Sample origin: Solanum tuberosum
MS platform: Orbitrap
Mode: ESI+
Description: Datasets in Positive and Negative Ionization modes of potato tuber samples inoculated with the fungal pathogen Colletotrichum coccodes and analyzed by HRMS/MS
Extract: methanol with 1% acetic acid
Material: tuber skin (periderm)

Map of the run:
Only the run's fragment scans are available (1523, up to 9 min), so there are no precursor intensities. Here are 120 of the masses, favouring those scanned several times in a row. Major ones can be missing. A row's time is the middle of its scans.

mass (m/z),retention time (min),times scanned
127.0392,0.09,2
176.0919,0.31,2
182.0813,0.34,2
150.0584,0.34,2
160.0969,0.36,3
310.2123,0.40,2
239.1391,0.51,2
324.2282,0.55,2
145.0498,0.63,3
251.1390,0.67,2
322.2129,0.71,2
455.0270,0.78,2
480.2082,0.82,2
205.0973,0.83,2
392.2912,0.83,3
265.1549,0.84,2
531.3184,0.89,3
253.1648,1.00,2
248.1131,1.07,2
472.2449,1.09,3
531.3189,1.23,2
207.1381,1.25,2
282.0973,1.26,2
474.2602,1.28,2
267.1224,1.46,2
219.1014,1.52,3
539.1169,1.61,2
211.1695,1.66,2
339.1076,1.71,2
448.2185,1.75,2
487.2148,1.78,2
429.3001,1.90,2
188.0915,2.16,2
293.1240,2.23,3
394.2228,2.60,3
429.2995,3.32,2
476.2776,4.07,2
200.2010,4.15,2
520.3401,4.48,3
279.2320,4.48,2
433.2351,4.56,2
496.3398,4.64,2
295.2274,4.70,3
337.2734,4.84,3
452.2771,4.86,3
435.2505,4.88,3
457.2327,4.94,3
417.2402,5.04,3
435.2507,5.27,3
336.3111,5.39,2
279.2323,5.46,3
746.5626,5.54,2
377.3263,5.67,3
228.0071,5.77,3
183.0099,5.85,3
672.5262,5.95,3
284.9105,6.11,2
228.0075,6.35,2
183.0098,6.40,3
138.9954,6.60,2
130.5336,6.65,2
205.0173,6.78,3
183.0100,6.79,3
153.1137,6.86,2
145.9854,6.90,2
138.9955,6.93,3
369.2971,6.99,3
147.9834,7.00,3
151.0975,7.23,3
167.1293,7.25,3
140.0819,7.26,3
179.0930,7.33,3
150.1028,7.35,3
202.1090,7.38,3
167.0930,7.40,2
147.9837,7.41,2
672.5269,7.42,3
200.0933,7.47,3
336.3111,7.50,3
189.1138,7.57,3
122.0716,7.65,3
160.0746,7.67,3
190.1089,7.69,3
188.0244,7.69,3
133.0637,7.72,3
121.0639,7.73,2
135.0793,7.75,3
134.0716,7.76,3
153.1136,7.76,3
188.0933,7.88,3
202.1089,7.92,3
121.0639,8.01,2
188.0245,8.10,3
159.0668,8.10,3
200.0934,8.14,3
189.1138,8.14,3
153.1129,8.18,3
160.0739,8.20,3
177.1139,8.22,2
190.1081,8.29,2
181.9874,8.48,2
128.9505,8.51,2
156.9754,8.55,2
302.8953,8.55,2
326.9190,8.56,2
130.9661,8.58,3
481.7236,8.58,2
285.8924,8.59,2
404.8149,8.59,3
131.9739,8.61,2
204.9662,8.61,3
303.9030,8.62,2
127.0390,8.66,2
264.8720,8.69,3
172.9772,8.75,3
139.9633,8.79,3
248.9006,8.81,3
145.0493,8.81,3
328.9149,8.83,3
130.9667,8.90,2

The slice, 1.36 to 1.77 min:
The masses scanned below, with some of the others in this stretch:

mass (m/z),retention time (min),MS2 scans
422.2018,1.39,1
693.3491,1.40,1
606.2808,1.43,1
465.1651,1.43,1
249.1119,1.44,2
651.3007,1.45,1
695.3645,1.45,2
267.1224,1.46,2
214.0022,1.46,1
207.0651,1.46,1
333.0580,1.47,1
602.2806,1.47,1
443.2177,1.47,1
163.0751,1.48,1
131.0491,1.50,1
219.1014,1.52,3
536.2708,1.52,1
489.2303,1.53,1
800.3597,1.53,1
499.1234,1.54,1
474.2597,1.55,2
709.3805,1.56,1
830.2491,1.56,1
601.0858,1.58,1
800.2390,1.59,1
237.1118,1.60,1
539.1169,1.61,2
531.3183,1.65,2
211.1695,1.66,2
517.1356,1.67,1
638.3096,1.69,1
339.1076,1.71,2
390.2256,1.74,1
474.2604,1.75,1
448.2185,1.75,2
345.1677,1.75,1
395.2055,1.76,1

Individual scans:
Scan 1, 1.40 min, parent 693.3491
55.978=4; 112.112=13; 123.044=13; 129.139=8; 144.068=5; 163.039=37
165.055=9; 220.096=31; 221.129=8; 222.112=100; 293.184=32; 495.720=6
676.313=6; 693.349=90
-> [M+H]+ of C37H48N4O9, probably O=C(C=Cc1ccc(O)c(O)c1)NCCCN(CCCCNCCCNC(=O)CCc1ccc(O)c(O)c1)C(=O)CCc1ccc(O)c(O)c1.
Peaks: 112.112: C7H14N+; 123.044: C7H7O2+ (piece *Cc1ccc(O)c(O)c1); 129.139: C7H17N2+; 163.039: C9H7O3+ caffeoyl acylium; 165.055: C9H9O3+; 221.129: C12H17N2O2+; 222.112: C12H16NO3+; 693.349: C37H49N4O9+ precursor
Ranked candidates for C37H48N4O9 [M+H]+: O=C(C=Cc1ccc(O)c(O)c1)NCCCN(CCCCNCCCNC(=O)CCc1ccc(O)c(O)c1)C(=O)CCc1ccc(O)c(O)c1 (76%); not listed (24%)

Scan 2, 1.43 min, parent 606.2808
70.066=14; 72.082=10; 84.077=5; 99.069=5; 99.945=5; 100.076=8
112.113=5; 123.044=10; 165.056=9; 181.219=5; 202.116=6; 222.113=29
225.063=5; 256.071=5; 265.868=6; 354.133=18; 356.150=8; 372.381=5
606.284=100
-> Small ions: 123.044 C7H7O2+, 112.113 C7H14N+, 100.076 C5H10NO+, 72.082 C4H10N+, 70.066 C4H8N+. No formula scored well. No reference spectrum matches.

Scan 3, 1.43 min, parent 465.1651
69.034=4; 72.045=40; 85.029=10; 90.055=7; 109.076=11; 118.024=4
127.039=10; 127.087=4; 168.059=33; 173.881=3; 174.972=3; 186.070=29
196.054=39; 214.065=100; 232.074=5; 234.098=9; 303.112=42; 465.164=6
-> Mass differences fit C6H10O5 to 303.112. Small ions: 109.076 C6H9N2+, 90.055 C3H8NO2+, 85.029 C4H5O2+, 72.045 C3H6NO+. Tentative formulas, best first: C17H29N4O9S+ 0.22. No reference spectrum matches.

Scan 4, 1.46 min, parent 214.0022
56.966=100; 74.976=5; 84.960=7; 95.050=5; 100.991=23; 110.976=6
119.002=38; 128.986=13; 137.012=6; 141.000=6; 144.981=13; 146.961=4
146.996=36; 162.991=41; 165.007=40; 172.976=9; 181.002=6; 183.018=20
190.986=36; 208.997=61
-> Likely calcium adduct ion: CaC6H8NO5+.

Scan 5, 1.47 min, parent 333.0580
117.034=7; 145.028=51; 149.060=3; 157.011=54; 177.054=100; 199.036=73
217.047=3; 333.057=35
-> [M+Na]+ of C14H14O8, probably feruloyl malate, COc1cc(C=CC(=O)OC(CC(=O)O)C(=O)O)ccc1O. Class: Cinnamic acids and derivatives.
Peaks: 117.034: C8H5O+; 145.028: C9H5O2+; 157.011: C4H6NaO5+; 177.054: C10H9O3+ feruloyl acylium; 199.036: C10H8NaO3+; 333.057: C14H14NaO8+ precursor
Ranked candidates for C14H14O8 [M+Na]+: feruloyl malate, COc1cc(C=CC(=O)OC(CC(=O)O)C(=O)O)ccc1O (83%); not listed (17%)

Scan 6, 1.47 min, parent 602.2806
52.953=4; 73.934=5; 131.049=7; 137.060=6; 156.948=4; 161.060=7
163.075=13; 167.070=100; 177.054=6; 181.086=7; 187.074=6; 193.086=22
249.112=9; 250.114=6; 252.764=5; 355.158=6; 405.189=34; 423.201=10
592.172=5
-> [M+NH4]+ of C28H40O13; a weak lead is COc1cc(CC(CO)C(COC2OC(CO)C(O)C(O)C2O)Cc2cc(OC)c(O)c(OC)c2)cc(OC)c1O or something close to it.
Peaks: 131.049: C9H7O+; 137.060: C8H9O2+; 161.060: C10H9O2+; 163.075: C10H11O2+; 167.070: C9H11O3+; 177.054: C10H9O3+; 181.086: C10H13O3+; 193.086: C11H13O3+; 249.112: C14H17O4+; 423.201: C22H31O8+
Ranked candidates for C28H40O13 [M+NH4]+: COc1cc(CC(CO)C(COC2OC(CO)C(O)C(O)C2O)Cc2cc(OC)c(O)c(OC)c2)cc(OC)c1O (23%); COCC(Cc1cc(OC)c(O)c(OC)c1)C(COC1OC(CO)C(O)C(O)C1O)Cc1cc(O)c(O)c(OC)c1 (4%); COc1cc(CC(CO)C(CO)Cc2cc(OC)c(OC3OC(CO)C(O)C(O)C3O)c(OC)c2)cc(OC)c1O (3%); not listed (70%)

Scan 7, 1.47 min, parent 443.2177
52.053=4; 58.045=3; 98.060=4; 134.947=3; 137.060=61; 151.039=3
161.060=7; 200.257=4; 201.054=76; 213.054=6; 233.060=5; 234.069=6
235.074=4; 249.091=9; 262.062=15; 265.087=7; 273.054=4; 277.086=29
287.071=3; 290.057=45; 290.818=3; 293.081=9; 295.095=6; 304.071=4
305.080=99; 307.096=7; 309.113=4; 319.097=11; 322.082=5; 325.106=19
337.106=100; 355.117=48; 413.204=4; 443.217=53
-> Tentative composition C24H31N2O6+. Much of the strong signal is not assigned to this ion.

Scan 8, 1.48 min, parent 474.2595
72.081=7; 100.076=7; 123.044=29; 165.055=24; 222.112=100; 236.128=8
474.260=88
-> [M+H]+ of C25H35N3O6, probably Di-dihydrocaffeoyl spermidine, O=C(CCc1ccc(O)c(O)c1)NCCCCNCCCNC(=O)CCc1ccc(O)c(O)c1.
Peaks: 72.081: C4H10N+; 100.076: C5H10NO+; 123.044: C7H7O2+ (piece *Cc1ccc(O)c(O)c1); 165.055: C9H9O3+ (piece *C(=O)CCc1ccc(O)c(O)c1); 222.112: C12H16NO3+ (piece *CCCNC(=O)CCc1ccc(O)c(O)c1); 236.128: C13H18NO3+ (piece *CCCCNC(=O)CCc1ccc(O)c(O)c1); 474.260: C25H36N3O6+ precursor
Ranked candidates for C25H35N3O6 [M+H]+: Di-dihydrocaffeoyl spermidine, O=C(CCc1ccc(O)c(O)c1)NCCCCNCCCNC(=O)CCc1ccc(O)c(O)c1 (82%); NCCCCN(CCCNC(=O)CCc1ccc(O)c(O)c1)C(=O)CCc1ccc(O)c(O)c1 (6%); NCCCNCCCCN(C(=O)CCc1ccc(O)c(O)c1)C(=O)CCc1ccc(O)c(O)c1 (3%); NCCCN(CCCCNC(=O)CCc1ccc(O)c(O)c1)C(=O)CCc1ccc(O)c(O)c1 (3%); not listed (6%)

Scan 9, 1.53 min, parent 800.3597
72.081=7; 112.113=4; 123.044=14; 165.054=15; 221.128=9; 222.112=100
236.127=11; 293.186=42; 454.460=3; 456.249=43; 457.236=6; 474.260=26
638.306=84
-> C40H54N3O14+; most likely C40H53N3O14 as [M+H]+. No structure assigned.
Peaks: 72.081: C4H10N+; 112.113: C7H14N+; 123.044: C7H7O2+; 165.054: C9H9O3+; 221.128: C12H17N2O2+; 222.112: C12H16NO3+; 293.186: C16H25N2O3+; 456.249: C25H34N3O5+; 457.236: C25H33N2O6+; 474.260: C25H36N3O6+

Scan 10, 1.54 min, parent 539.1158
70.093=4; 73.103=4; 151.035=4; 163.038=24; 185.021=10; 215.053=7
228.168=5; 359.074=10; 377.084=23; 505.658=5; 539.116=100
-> C25H24NaO12+; most likely C25H24O12 as [M+Na]+. No structure assigned. A better scan would help confirm this.
Peaks: 163.038: C9H7O3+; 185.021: C9H6NaO3+; 215.053: C7H12NaO6+; 359.074: C16H16NaO8+; 377.084: C16H18NaO9+; 539.116: C25H24NaO12+ precursor
Ranked candidates for C25H24O12 [M+Na]+: Cynarin, O=C(C=Cc1ccc(O)c(O)c1)OC1CC(OC(=O)C=Cc2ccc(O)c(O)c2)(C(=O)O)CC(O)C1O (12%); 3,4-di-O-caffeoylquinic acid, O=C(C=Cc1ccc(O)c(O)c1)OC1CC(O)(C(=O)O)CC(O)C1OC(=O)C=Cc1ccc(O)c(O)c1 (9%); O=C(C=Cc1ccc(O)c(O)c1)OC1CC(O)(C(=O)O)CC(O)C1OC(=O)C=Cc1cc(O)cc(O)c1 (9%); Isochlorogenic acid A, O=C(C=Cc1ccc(O)c(O)c1)OC1CC(O)(C(=O)O)CC(OC(=O)C=Cc2ccc(O)c(O)c2)C1O (8%); O=C(C=Cc1ccc(O)c(O)c1)OC1CC(O)(C(=O)O)CC(O)C1OC(=O)C=Cc1cccc(O)c1O (3%); not listed (59%)

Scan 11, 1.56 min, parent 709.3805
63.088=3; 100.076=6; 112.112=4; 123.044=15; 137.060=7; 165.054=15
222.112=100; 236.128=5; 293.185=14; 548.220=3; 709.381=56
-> C38H53N4O9+; most likely C38H52N4O9 as [M+H]+. No structure assigned.
Peaks: 100.076: C5H10NO+; 123.044: C7H7O2+; 137.060: C8H9O2+; 165.054: C9H9O3+; 222.112: C12H16NO3+; 236.128: C13H18NO3+; 709.381: C38H53N4O9+ precursor

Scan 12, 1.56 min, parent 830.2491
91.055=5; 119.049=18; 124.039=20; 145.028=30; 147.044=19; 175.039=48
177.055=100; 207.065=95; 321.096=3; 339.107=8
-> Tentative composition C39H44NO19+.
Peaks: 91.055: C7H7+; 119.049: C8H7O+; 124.039: C6H6NO2+; 145.028: C9H5O2+; 147.044: C9H7O2+; 175.039: C10H7O3+; 177.055: C10H9O3+; 207.065: C11H11O4+; 339.107: C16H19O8+

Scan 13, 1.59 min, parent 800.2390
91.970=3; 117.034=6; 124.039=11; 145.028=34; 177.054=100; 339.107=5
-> Tentative composition C38H42NO18+.
Peaks: 117.034: C8H5O+; 124.039: C6H6NO2+; 145.028: C9H5O2+; 177.054: C10H9O3+; 339.107: C16H19O8+

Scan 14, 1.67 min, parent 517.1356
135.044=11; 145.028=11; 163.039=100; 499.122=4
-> Appears at about the same time as scan 10, and the two masses fit one molecule, C25H24O12, as [M+Na]+ there and [M+H]+ here. [M+H]+ of C25H24O12: Isochlorogenic acid A, O=C(C=Cc1ccc(O)c(O)c1)OC1CC(O)(C(=O)O)CC(OC(=O)C=Cc2ccc(O)c(O)c2)C1O, or an isomer much like it.
Peaks: 135.044: C8H7O2+; 145.028: C9H5O2+; 163.039: C9H7O3+
Ranked candidates for C25H24O12 [M+H]+: Isochlorogenic acid A, O=C(C=Cc1ccc(O)c(O)c1)OC1CC(O)(C(=O)O)CC(OC(=O)C=Cc2ccc(O)c(O)c2)C1O (42%); 3,4-di-O-caffeoylquinic acid, O=C(C=Cc1ccc(O)c(O)c1)OC1CC(O)(C(=O)O)CC(O)C1OC(=O)C=Cc1ccc(O)c(O)c1 (17%); Cynarin, O=C(C=Cc1ccc(O)c(O)c1)OC1CC(OC(=O)C=Cc2ccc(O)c(O)c2)(C(=O)O)CC(O)C1O (13%); 1,4-Dicaffeoylquinic acid, O=C(C=Cc1ccc(O)c(O)c1)OC1C(O)CC(OC(=O)C=Cc2ccc(O)c(O)c2)(C(=O)O)CC1O (6%); not listed (22%)

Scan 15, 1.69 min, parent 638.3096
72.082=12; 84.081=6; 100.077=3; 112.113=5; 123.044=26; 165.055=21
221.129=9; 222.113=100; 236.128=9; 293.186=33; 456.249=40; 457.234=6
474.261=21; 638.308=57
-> Tentatively O=C(CCc1ccc(O)c(O)c1)NCCCCN(CCCNC(=O)CCc1ccc(O)c(O)c1)C(=O)CCc1ccc(O)c(O)c1 (C34H43N3O9, [M+H]+).
Peaks: 72.082: C4H10N+; 84.081: C5H10N+; 112.113: C7H14N+; 123.044: C7H7O2+; 165.055: C9H9O3+; 221.129: C12H17N2O2+; 222.113: C12H16NO3+; 236.128: C13H18NO3+; 293.186: C16H25N2O3+; 456.249: C25H34N3O5+; 457.234: C25H33N2O6+; 474.261: C25H36N3O6+; 638.308: C34H44N3O9+ precursor
Ranked candidates for C34H43N3O9 [M+H]+: O=C(CCc1ccc(O)c(O)c1)NCCCCN(CCCNC(=O)CCc1ccc(O)c(O)c1)C(=O)CCc1ccc(O)c(O)c1 (56%); O=C(CCc1ccc(O)c(O)c1)NCCCNCCCCN(C(=O)CCc1ccc(O)c(O)c1)C(=O)CCc1ccc(O)c(O)c1 (in silico) (3%); not listed (41%)

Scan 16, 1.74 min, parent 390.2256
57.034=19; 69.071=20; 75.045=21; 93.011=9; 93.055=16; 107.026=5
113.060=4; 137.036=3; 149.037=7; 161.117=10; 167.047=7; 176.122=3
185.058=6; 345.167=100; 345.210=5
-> Mass differences fit C2H7N to 345.167. Small ions: 93.055 C3H9O3+, 75.045 C3H7O2+, 69.071 C5H9+, 57.034 C3H5O+. No formula scored well. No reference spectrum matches.

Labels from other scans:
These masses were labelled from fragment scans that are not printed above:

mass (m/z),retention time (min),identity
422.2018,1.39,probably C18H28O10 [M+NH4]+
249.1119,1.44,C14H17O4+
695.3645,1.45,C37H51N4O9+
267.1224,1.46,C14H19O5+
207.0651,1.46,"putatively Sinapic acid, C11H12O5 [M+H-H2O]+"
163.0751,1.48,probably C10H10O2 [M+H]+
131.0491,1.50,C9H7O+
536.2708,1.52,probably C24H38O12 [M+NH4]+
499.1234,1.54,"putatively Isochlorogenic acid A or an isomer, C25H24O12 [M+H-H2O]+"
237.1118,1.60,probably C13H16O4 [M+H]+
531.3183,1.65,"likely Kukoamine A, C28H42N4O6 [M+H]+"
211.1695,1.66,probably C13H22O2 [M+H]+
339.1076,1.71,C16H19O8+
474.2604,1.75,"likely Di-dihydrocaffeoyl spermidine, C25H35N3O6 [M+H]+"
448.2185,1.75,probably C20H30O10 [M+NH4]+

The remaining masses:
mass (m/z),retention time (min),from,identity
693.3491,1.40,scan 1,"likely O=C(C=Cc1ccc(O)c(O)c1)NCCCN(CCCCNCCCNC(=O)CCc1ccc(O)c(O)c1)C(=O)CCc1ccc(O)c(O)c1, C37H48N4O9 [M+H]+"
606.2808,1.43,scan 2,unknown
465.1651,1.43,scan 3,unknown
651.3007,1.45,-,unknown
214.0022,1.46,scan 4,probably a calcium adduct ion
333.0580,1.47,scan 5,"likely feruloyl malate, C14H14O8 [M+Na]+"
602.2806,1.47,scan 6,"tentatively COc1cc(CC(CO)C(COC2OC(CO)C(O)C(O)C2O)Cc2cc(OC)c(O)c(OC)c2)cc(OC)c1O or an isomer, C28H40O13 [M+NH4]+"
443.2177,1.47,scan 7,tentatively C24H31N2O6+ (the spectrum may be mixed)
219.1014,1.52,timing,probably [M+H-H2O]+ of the molecule that gives 237.1118 (C13H16O4)
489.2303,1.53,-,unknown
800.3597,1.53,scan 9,probably C40H53N3O14 [M+H]+
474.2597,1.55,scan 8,"likely Di-dihydrocaffeoyl spermidine, C25H35N3O6 [M+H]+"
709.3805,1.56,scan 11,probably C38H52N4O9 [M+H]+
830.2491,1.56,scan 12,tentatively C39H44NO19+
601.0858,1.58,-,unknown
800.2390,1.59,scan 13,tentatively C38H42NO18+
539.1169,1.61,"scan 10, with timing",probably [M+Na]+ of the molecule that gives 517.1356 (Isochlorogenic acid A or an isomer)
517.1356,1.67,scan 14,"Isochlorogenic acid A or an isomer, C25H24O12 [M+H]+"
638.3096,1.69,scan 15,"tentatively O=C(CCc1ccc(O)c(O)c1)NCCCCN(CCCNC(=O)CCc1ccc(O)c(O)c1)C(=O)CCc1ccc(O)c(O)c1, C34H43N3O9 [M+H]+"
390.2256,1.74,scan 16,unknown
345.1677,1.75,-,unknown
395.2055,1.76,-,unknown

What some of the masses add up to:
- At 1.60 min, 2 masses probably come from one molecule, C13H16O4: 237.1118 [M+H]+ and 219.1014 [M+H-H2O]+.
- At 1.67 min, 2 masses probably come from one molecule, Isochlorogenic acid A or an isomer (C25H24O12): 517.1356 [M+H]+ and 539.1169 [M+Na]+.